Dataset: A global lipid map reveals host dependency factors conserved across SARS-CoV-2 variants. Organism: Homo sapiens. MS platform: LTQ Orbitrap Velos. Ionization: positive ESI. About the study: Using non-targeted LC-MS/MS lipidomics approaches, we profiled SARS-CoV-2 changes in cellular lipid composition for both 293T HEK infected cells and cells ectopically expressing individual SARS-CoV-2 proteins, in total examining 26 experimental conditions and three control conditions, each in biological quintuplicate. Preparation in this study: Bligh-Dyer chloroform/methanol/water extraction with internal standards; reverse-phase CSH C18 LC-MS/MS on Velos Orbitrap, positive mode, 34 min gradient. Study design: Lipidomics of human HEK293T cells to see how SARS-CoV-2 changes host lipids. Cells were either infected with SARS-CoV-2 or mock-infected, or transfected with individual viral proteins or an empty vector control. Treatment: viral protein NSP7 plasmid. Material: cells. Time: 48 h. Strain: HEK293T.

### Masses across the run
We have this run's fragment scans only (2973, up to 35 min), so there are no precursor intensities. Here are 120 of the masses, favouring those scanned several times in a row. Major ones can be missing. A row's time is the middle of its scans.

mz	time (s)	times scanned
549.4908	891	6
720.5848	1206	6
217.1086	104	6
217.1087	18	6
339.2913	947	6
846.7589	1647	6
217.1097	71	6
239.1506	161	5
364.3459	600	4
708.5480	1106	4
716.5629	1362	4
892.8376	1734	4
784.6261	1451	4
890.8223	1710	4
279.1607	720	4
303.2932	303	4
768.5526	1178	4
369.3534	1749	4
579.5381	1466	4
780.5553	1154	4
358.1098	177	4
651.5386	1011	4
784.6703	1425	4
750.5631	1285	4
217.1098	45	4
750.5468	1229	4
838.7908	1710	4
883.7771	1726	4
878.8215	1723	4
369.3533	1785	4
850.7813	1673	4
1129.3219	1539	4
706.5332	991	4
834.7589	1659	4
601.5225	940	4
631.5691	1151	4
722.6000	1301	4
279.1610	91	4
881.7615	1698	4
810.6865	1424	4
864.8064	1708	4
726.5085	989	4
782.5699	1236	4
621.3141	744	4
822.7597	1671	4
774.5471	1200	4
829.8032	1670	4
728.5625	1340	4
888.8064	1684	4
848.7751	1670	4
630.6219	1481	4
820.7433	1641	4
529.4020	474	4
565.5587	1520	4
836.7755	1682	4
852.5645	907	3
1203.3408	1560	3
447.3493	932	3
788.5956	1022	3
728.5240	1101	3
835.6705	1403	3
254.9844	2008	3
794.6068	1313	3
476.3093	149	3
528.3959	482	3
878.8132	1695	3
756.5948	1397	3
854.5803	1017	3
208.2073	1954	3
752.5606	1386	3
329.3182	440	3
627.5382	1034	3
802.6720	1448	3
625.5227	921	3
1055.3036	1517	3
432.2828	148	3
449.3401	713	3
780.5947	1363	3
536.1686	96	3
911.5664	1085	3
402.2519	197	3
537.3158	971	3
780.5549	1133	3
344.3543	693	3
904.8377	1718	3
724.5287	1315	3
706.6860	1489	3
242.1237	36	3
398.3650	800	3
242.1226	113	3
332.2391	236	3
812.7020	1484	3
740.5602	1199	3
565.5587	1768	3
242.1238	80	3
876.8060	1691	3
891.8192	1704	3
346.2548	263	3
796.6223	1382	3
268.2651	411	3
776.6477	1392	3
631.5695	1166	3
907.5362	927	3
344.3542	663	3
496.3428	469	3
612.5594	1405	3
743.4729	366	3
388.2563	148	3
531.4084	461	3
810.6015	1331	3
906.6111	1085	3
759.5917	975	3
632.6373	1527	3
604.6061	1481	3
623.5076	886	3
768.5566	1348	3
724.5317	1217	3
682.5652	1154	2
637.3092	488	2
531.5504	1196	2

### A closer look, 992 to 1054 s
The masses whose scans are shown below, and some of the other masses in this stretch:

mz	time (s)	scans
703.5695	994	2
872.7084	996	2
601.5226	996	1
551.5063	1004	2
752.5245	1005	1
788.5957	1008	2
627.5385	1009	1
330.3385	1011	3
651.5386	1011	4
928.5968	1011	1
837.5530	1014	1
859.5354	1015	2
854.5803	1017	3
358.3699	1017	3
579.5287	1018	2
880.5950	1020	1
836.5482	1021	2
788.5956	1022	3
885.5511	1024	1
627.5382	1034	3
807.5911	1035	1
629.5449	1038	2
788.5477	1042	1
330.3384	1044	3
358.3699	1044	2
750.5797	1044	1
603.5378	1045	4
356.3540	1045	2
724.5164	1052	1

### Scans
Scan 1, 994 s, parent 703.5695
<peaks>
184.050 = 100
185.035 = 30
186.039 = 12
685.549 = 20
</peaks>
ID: Best ion formula, uncertain: C47H75O4+. This scan alone may not settle the call.

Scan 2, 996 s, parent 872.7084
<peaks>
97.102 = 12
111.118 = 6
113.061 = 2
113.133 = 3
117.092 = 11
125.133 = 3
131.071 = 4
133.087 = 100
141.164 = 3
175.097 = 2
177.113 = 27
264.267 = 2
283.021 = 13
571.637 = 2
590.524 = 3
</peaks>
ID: Small ions: 133.087 C6H13O3+, 117.092 C6H13O2+, 111.118 C8H15+, 97.102 C7H13+. No confident formula. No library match.

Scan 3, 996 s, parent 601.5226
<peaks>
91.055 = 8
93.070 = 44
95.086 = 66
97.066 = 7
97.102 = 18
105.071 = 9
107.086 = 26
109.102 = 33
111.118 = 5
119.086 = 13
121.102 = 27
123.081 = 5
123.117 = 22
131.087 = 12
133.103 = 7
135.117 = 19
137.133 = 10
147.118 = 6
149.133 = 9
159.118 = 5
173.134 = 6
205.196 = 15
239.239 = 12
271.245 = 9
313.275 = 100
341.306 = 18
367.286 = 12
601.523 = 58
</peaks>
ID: Best ion formula, uncertain: C39H69O4+.

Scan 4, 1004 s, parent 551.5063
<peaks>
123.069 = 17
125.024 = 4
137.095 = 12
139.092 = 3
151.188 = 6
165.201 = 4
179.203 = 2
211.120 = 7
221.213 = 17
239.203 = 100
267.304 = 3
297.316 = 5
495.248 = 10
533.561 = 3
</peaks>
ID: Ion formula C35H67O4+; adduct and structure open. This scan alone may not settle the call. Some main peaks are unassigned, so the spectrum may be mixed.

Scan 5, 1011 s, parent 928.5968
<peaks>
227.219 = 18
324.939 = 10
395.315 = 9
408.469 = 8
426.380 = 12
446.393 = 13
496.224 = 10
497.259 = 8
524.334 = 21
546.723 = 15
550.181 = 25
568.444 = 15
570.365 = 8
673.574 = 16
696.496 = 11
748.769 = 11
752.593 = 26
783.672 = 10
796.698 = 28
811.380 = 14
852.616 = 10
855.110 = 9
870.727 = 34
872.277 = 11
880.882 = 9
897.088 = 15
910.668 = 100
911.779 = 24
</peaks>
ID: Best ion formula, uncertain: C49H87NO13P+. This scan alone may not settle the call.

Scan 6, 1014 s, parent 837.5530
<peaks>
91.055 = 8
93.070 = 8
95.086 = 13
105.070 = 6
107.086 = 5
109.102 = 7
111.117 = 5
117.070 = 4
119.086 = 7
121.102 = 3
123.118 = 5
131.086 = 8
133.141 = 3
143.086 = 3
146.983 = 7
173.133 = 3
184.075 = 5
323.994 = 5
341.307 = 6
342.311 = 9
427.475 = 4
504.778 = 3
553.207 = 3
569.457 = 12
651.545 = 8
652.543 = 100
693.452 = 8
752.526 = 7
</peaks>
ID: Ion formula C46H79NO10P+; adduct and structure open. The selected precursor is its M+1 isotope peak.

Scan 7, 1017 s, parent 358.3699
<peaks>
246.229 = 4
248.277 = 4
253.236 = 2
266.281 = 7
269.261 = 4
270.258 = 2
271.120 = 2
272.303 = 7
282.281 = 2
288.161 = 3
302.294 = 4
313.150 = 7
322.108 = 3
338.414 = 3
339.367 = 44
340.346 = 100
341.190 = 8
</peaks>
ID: Best ion formula, uncertain: C22H48NO2+.

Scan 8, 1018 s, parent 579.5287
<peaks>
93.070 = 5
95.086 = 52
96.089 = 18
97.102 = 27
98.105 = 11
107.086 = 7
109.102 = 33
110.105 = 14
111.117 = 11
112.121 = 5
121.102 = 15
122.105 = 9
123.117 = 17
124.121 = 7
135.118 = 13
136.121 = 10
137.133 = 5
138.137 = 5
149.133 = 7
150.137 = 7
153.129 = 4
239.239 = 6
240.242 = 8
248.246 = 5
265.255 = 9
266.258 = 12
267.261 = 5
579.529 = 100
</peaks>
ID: Small ions: 123.117 C9H15+, 121.102 C9H13+, 109.102 C8H13+, 97.102 C7H13+, 95.086 C7H11+. No confident formula. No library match.

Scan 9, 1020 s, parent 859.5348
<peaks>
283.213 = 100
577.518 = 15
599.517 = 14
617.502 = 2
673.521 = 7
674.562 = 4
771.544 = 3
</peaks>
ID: Best ion formula, uncertain: C43H81NaO13P+. This scan alone may not settle the call.

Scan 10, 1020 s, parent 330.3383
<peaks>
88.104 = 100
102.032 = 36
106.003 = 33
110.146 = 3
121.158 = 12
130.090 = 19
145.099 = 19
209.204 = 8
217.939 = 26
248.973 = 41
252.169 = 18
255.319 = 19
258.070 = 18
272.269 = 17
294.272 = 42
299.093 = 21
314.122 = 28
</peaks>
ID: Best ion formula, uncertain: C20H44NO2+. Some main peaks are unassigned, so the spectrum may be mixed.

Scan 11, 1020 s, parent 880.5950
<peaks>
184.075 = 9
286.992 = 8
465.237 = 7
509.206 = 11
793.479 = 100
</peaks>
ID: Best ion formula, uncertain: C45H87NO13P+. This scan alone may not settle the call.

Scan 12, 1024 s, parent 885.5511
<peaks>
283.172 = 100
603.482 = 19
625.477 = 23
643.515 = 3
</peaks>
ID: Best ion formula, uncertain: C45H83NaO13P+. This scan alone may not settle the call.

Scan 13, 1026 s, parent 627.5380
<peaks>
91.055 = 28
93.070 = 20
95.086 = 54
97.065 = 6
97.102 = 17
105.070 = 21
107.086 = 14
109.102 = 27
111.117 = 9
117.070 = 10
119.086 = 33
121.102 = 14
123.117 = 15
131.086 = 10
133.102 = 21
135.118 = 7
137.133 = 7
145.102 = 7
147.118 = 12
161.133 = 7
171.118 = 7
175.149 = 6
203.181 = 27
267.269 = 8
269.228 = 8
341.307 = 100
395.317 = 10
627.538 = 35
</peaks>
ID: Best ion formula, uncertain: C41H71O4+.

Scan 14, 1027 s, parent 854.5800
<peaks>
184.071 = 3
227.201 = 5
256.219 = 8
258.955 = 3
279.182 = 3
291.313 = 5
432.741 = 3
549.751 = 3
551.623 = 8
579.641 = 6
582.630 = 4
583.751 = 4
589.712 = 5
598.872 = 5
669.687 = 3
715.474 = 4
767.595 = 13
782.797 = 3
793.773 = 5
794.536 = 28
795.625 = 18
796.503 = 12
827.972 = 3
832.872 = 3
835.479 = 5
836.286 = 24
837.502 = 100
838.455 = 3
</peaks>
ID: Best ion formula, uncertain: C43H85NO13P+.

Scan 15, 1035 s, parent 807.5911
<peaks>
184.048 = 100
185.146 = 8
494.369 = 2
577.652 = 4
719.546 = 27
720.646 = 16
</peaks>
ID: Tentatively the lipid PC 34:2;O2 (C42H80NO10P, [M+NH4]+). This scan alone may not settle the call.

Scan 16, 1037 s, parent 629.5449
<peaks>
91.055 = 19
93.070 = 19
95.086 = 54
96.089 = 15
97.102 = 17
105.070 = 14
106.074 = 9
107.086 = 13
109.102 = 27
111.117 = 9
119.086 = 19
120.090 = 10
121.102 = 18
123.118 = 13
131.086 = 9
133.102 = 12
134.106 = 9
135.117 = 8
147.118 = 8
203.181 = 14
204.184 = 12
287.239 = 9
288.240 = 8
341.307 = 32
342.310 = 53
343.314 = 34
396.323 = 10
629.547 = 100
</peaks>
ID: Small ions: 119.086 C9H11+, 109.102 C8H13+, 95.086 C7H11+, 93.070 C7H9+, 91.055 C7H7+. No confident formula. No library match.

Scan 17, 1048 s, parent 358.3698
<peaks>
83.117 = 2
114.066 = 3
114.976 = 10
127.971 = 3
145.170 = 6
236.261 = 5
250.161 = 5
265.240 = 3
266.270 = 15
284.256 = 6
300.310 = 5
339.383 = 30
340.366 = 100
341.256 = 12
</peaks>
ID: Ion formula C22H48NO2+; adduct and structure open. This scan alone may not settle the call.

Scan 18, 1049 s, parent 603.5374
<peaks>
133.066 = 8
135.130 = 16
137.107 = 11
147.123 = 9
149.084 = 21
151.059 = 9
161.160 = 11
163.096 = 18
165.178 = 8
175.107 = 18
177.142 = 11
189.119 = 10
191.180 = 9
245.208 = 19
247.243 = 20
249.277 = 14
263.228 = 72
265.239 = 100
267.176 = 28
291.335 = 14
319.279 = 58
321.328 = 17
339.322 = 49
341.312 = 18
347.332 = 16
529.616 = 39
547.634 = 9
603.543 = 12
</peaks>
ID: Ion formula C39H71O4+; adduct and structure open. This scan alone may not settle the call. Some main peaks are unassigned, so the spectrum may be mixed.

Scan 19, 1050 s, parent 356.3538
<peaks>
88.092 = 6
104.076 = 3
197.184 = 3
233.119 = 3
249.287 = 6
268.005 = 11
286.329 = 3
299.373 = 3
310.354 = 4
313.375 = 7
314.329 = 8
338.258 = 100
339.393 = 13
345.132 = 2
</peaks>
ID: Ion formula C22H46NO2+; adduct and structure open. This scan alone may not settle the call. Some main peaks are unassigned, so the spectrum may be mixed.

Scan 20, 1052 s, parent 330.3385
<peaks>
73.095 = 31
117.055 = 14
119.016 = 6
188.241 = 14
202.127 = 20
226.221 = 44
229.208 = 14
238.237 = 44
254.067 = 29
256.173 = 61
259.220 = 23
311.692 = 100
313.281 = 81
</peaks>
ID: Best ion formula, uncertain: C20H44NO2+. Some main peaks are unassigned, so the spectrum may be mixed.

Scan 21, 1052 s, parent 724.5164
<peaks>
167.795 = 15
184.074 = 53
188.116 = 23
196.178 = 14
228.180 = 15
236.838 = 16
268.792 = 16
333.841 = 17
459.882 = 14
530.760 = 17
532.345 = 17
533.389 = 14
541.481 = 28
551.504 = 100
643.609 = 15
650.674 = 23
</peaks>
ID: Best ion formula, uncertain: C37H75NO10P+. This scan alone may not settle the call.

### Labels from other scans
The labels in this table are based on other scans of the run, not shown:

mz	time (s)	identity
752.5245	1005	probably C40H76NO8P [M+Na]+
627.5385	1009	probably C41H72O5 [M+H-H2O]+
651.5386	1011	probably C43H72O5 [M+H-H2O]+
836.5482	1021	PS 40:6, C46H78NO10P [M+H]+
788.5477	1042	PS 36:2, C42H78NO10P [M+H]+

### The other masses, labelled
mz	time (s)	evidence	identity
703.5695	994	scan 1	tentatively C47H75O4+
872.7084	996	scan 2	unlabelled
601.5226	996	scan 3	tentatively C39H69O4+
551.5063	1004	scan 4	probably C35H67O4+ (the spectrum may be mixed)
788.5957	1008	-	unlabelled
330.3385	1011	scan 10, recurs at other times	tentatively C20H44NO2+ (the spectrum may be mixed) (perhaps background, or a peak's tail)
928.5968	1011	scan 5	tentatively C49H87NO13P+
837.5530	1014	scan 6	perhaps an isotope peak of C46H79NO10P+
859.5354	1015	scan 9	tentatively C43H81NaO13P+
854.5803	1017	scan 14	tentatively C43H85NO13P+
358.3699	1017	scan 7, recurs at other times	tentatively C22H48NO2+ (perhaps background, or a peak's tail)
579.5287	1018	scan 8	unlabelled
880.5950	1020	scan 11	tentatively C45H87NO13P+
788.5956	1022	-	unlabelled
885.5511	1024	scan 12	tentatively C45H83NaO13P+
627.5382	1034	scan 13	tentatively C41H71O4+
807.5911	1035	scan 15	tentatively PC 34:2;O2, C42H80NO10P [M+NH4]+
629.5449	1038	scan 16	unlabelled
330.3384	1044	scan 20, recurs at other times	tentatively C20H44NO2+ (the spectrum may be mixed) (perhaps background, or a peak's tail)
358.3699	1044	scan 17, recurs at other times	probably C22H48NO2+ (perhaps background, or a peak's tail)
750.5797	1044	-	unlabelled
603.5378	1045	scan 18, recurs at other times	probably C39H71O4+ (the spectrum may be mixed) (perhaps background, or a peak's tail)
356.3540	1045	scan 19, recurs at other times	probably C22H46NO2+ (the spectrum may be mixed) (perhaps background, or a peak's tail)
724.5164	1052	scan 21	tentatively C37H75NO10P+